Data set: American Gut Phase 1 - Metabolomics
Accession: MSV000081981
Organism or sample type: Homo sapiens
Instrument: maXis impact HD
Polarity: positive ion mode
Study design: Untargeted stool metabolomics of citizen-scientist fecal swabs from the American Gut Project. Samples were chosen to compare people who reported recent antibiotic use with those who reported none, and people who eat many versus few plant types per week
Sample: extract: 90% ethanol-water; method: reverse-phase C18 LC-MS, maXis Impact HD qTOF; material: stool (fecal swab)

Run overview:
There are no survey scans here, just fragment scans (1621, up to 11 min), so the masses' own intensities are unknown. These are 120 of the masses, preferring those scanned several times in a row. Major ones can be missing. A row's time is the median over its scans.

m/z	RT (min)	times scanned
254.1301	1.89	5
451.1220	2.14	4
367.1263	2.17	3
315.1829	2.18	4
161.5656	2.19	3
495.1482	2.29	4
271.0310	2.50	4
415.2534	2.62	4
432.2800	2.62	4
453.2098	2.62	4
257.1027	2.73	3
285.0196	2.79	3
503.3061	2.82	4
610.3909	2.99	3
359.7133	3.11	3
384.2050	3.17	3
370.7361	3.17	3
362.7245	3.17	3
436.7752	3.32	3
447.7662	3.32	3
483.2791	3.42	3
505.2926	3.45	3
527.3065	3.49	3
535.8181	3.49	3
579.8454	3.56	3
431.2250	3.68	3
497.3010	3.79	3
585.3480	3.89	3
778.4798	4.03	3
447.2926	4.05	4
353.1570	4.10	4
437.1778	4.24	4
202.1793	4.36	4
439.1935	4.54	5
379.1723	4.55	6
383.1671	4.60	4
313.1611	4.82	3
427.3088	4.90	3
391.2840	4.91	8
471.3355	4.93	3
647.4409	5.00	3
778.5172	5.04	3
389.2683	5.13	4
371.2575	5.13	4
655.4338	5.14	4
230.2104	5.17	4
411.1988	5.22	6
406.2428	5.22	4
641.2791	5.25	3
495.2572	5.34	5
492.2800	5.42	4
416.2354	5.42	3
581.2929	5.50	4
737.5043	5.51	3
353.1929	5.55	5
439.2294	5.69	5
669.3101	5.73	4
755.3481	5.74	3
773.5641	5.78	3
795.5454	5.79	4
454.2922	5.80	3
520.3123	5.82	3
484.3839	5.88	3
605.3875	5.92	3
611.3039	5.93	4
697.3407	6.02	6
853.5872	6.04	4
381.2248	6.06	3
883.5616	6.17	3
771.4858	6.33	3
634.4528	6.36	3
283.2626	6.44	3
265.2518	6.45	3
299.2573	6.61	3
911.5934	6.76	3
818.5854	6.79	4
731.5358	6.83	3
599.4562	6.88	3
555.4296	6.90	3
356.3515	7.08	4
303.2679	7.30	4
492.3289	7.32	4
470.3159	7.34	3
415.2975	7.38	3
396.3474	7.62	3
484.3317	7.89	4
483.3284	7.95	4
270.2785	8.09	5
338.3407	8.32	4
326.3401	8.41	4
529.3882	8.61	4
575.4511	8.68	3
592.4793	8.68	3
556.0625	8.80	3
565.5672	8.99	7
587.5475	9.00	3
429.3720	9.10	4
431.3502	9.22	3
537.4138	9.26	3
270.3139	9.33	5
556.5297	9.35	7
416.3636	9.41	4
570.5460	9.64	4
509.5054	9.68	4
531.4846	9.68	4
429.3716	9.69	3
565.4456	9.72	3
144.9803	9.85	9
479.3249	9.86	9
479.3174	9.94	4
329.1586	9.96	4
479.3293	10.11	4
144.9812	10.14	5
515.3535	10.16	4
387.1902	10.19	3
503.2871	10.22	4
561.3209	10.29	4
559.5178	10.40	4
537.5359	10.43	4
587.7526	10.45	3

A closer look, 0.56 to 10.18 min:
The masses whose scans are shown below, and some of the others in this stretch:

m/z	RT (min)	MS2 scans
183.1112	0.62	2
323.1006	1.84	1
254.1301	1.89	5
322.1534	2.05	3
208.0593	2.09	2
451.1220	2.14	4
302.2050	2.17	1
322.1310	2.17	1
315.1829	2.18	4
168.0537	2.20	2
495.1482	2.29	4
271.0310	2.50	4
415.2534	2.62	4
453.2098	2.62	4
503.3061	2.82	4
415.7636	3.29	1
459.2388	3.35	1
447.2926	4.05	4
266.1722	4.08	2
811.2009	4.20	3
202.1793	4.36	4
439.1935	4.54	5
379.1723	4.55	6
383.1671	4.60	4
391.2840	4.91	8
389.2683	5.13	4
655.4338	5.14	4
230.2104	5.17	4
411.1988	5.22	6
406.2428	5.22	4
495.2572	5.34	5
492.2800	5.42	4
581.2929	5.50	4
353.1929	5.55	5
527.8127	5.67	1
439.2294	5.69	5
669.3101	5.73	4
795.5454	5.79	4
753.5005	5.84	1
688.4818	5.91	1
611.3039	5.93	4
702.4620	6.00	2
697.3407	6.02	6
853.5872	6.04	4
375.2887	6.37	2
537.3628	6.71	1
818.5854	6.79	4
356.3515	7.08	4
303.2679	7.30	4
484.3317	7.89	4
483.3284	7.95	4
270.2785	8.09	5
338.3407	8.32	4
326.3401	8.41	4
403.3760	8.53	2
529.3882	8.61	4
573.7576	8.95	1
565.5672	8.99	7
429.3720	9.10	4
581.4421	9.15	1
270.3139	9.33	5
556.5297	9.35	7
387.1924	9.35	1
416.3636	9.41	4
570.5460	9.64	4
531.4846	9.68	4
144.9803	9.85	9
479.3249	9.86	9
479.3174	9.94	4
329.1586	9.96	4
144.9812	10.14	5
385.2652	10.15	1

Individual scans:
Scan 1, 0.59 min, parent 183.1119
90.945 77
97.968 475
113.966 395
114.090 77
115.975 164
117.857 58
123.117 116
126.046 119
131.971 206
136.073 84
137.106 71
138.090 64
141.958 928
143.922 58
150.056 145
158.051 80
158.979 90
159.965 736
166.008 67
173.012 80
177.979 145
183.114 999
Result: Small ions: 137.106 C8H13N2+.

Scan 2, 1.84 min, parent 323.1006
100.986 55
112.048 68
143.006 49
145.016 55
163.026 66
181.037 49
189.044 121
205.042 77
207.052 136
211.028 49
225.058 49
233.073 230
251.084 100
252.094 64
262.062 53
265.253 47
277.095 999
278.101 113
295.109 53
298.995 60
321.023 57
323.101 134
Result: Likely metal adduct ion.

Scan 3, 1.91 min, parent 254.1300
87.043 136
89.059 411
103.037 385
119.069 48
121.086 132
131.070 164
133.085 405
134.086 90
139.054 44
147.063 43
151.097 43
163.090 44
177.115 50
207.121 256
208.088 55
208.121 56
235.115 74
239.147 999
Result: Unknown.

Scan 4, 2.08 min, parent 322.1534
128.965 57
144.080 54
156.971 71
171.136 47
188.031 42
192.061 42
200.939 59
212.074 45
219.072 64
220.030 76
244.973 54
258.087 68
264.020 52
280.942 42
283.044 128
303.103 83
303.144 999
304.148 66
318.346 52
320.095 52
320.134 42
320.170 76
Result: Tentative composition C19H20N3O2+. A better scan would help confirm this.

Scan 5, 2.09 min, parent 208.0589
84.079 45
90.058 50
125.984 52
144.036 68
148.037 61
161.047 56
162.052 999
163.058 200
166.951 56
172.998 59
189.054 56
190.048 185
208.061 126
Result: Tentative composition C10H10NO4+. A better scan would help confirm this.

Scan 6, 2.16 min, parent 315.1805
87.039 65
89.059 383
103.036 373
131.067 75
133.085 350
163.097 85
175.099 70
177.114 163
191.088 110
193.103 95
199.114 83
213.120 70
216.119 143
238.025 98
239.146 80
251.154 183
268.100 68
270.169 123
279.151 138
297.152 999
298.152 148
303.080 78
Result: Neutral losses: NH3 to 298.152. Small ions: 89.059 C4H9O2+. Possible markers: 89.059 (polyethylene glycol unit).

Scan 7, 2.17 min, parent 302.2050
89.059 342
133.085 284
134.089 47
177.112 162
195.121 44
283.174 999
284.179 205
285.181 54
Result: Likely magnesium adduct ion: MgC16H31O2Na+.

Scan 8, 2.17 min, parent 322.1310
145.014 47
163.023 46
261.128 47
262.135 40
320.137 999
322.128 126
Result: Tentative composition C17H16N5O2+. A better scan would help confirm this.

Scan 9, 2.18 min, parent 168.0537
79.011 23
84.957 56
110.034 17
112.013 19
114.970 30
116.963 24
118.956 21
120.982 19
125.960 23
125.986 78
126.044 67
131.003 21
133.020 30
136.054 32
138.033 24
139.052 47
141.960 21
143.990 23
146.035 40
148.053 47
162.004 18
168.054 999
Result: Neutral losses: C2H2O to 126.044.

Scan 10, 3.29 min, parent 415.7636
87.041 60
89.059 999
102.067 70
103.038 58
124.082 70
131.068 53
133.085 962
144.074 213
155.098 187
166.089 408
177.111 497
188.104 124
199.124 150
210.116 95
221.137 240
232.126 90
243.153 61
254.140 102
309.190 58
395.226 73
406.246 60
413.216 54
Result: Small ions: 103.038 C4H7O3+, 89.059 C4H9O2+. Possible markers: 89.059 (polyethylene glycol unit).

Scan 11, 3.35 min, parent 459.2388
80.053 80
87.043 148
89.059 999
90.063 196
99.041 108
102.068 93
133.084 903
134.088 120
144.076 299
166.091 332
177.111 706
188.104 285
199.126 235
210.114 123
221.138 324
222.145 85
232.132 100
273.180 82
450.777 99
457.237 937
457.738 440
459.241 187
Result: Tentative composition C26H35O7+. This ion alone may not settle the call. Much of the strong signal is not assigned to this ion.

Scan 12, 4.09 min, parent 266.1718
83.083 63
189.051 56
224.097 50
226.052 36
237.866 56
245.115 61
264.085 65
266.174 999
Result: The ion is C13H25NNaO3+. This ion alone may not settle the call.

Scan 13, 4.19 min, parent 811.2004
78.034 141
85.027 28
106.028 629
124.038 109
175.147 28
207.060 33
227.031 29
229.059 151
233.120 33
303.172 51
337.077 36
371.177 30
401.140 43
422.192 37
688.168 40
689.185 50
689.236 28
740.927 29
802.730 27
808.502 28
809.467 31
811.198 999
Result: Tentatively inositol hexanicotinate, O=C(OC1C(OC(=O)c2cccnc2)C(OC(=O)c2cccnc2)C(OC(=O)c2cccnc2)C(OC(=O)c2cccnc2)C1OC(=O)c1cccnc1)c1cccnc1 (C42H30N6O12, [M+H]+).
Peak formulas, by exact mass:
811.198: C42H31N6O12+ precursor
229.059: C12H9N2O3+
207.060: C6H11N2O6+
124.038: C6H6NO2+
78.034: C5H4N+
Possible structures for C42H30N6O12 [M+H]+ (probability):
inositol hexanicotinate, O=C(OC1C(OC(=O)c2cccnc2)C(OC(=O)c2cccnc2)C(OC(=O)c2cccnc2)C(OC(=O)c2cccnc2)C1OC(=O)c1cccnc1)c1cccnc1 (66%)
O=C(OC1C(OC(=O)c2cccnc2)C(OC(=O)c2cccnc2)C(OC(=O)c2cccnc2)C(OC(=O)c2cccnc2)C1OC(=O)c1cccnc1)c1ccncc1 (6%)
O=C(OC1C(OC(=O)c2cccnc2)C(OC(=O)c2cccnc2)C(OC(=O)c2ccccn2)C(OC(=O)c2cccnc2)C1OC(=O)c1cccnc1)c1cccnc1 (5%)
none of these (23%)

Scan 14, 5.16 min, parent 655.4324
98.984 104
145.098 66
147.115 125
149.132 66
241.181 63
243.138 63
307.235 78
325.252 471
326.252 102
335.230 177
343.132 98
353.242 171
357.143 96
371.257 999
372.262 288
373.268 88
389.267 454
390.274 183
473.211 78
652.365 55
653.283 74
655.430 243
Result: Small ions: 149.132 C11H17+.

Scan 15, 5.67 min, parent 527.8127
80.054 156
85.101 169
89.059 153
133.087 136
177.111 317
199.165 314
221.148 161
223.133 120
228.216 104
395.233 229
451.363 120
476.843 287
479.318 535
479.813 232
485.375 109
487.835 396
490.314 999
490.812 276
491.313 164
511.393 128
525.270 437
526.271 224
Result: Small ions: 89.059 C4H9O2+, 85.101 C6H13+. Possible markers: 89.059 (polyethylene glycol unit).

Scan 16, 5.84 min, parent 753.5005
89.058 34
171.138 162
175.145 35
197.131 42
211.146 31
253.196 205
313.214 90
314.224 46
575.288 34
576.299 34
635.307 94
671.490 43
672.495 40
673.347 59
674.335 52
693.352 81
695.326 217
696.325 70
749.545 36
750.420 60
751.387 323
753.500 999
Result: Unassigned.

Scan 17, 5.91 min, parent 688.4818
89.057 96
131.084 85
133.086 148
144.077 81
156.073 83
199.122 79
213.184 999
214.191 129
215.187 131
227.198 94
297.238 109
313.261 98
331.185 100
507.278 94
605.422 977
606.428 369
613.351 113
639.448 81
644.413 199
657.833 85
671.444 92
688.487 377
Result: Small ions: 133.086 C6H13O3+.

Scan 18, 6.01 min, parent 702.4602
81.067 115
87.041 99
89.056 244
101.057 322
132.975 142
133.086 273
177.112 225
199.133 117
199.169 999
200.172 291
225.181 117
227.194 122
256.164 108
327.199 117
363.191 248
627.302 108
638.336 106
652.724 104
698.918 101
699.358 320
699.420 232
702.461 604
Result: Tentative composition C33H68NO14+. A better scan would help confirm this.

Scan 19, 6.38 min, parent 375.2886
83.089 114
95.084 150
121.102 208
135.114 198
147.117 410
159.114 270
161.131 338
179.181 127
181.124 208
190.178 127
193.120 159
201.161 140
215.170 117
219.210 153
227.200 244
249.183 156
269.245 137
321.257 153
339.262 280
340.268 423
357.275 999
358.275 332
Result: The ion is C24H39O3+.

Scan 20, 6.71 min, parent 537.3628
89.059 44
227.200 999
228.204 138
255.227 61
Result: C27H53O10+; most likely C27H52O10 as [M+H]+. No structure assigned.
Peak formulas, by exact mass:
227.200: C14H27O2+
89.059: C4H9O2+
Possible structures for C27H52O10 [M+H]+ (probability):
CCCCCCCCCCCC(=O)OCCOCCOCCOCCOCCOCCOCCC(=O)O (24%)
CCCCCCCCCCCC(=O)OCCOCCOCCOCCOCCOCCOCC(=O)OC (14%)
CCCCCCCCCCCC(=O)OCCOCCC(OCCO)C1OCC(OCCO)C1OCCO (3%)
none of these (59%)

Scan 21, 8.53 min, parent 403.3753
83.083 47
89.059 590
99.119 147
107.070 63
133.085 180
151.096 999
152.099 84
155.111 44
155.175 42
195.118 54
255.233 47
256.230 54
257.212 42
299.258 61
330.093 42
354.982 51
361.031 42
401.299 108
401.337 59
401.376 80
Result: C24H51O4+; most likely C24H50O4 as [M+H]+. No structure assigned. A better scan would help confirm this.
Peak formulas, by exact mass:
151.096: C6H15O4+
107.070: C4H11O3+
Possible structures for C24H50O4 [M+H]+ (probability):
2-[2-(2-octadecoxyethoxy)ethoxy]ethanol, CCCCCCCCCCCCCCCCCCOCCOCCOCCO (31%)
none of these (69%)

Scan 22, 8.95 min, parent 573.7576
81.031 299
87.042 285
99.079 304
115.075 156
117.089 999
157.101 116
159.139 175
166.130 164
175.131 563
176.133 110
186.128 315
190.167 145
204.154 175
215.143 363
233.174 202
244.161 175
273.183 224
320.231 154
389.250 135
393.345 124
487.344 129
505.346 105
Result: Small ions: 157.101 C12H13+.

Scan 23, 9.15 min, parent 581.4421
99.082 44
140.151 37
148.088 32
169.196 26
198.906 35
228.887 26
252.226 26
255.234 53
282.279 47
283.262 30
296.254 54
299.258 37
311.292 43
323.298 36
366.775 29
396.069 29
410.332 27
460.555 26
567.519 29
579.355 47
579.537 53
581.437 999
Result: Tentative composition C32H62NaO7+. This ion alone may not settle the call.

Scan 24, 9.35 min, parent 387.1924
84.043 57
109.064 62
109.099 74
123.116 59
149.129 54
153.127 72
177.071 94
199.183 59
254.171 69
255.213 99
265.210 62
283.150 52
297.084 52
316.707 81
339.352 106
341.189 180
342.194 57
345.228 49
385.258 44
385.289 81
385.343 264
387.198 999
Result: Small ions: 153.127 C10H17O+, 123.116 C9H15+.

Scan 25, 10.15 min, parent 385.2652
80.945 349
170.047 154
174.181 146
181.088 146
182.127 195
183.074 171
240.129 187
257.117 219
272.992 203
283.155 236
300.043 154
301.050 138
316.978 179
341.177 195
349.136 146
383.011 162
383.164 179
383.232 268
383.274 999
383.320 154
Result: Tentative composition C27H33N2+. A better scan would help confirm this. Much of the strong signal is not assigned to this ion.

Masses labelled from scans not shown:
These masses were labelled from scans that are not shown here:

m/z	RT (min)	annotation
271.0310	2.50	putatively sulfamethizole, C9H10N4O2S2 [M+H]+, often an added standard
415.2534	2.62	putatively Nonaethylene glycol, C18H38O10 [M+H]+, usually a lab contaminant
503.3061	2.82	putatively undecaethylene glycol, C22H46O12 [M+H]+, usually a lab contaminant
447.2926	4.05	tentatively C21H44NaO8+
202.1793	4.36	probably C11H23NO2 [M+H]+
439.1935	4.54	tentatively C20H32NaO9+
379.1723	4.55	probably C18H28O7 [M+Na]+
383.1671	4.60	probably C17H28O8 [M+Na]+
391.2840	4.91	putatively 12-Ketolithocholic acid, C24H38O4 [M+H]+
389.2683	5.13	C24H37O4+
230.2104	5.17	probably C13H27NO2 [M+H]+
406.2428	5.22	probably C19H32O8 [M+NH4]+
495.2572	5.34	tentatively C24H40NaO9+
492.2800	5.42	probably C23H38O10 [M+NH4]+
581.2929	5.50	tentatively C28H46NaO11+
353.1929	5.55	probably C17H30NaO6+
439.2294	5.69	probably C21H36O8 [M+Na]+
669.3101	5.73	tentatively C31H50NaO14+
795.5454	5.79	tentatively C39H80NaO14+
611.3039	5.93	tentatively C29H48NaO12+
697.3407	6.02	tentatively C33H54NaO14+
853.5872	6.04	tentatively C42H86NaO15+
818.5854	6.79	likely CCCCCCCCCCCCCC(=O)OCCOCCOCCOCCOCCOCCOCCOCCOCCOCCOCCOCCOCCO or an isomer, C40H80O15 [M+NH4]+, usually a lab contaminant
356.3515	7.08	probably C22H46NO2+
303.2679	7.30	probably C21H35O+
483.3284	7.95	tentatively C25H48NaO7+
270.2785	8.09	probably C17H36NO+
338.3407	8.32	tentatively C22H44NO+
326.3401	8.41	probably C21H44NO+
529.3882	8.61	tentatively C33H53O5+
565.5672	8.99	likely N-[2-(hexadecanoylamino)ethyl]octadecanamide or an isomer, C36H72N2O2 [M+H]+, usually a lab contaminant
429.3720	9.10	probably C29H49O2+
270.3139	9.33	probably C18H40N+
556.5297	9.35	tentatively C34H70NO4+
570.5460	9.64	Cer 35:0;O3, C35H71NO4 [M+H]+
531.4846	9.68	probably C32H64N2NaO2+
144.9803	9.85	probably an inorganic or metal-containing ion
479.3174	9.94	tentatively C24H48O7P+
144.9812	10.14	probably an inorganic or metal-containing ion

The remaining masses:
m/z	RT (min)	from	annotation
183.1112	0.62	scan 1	unlabelled
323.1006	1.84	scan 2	probably a metal adduct ion
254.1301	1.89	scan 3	unlabelled
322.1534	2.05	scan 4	tentatively C19H20N3O2+
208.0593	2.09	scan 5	tentatively C10H10NO4+
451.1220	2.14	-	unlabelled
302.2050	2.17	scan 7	probably a magnesium adduct ion
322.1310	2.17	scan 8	tentatively C17H16N5O2+
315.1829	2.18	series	probably a PEG-type polymer or detergent, one of a series with steps of C2H4O
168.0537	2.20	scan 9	unlabelled
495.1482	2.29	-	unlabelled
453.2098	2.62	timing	probably [M+K]+ of the molecule that gives 415.2534 (putatively Nonaethylene glycol), usually a lab contaminant
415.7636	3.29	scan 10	unlabelled
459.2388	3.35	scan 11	tentatively C26H35O7+ (the spectrum may be mixed)
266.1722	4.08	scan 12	probably C13H25NNaO3+
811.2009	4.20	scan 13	tentatively inositol hexanicotinate, C42H30N6O12 [M+H]+
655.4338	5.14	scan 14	unlabelled
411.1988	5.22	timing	probably [M+Na]+ of the molecule that gives 406.2428 (C19H32O8)
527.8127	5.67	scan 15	unlabelled
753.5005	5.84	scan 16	unlabelled
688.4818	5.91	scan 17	unlabelled
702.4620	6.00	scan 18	tentatively C33H68NO14+
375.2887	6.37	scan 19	probably C24H39O3+
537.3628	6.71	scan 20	probably C27H52O10 [M+H]+
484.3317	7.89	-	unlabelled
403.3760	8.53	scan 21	probably C24H50O4 [M+H]+
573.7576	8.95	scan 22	unlabelled
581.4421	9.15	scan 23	tentatively C32H62NaO7+
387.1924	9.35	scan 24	unlabelled
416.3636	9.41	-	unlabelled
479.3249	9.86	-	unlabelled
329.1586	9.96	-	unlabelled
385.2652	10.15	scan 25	tentatively C27H33N2+ (the spectrum may be mixed)

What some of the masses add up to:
- At 2.62 min, 2 masses probably come from one molecule, putatively Nonaethylene glycol (C18H38O10), usually a lab contaminant: 415.2534 [M+H]+ and 453.2098 [M+K]+.
- At 5.22 min, 2 masses probably come from one molecule, C19H32O8: 406.2428 [M+NH4]+ and 411.1988 [M+Na]+.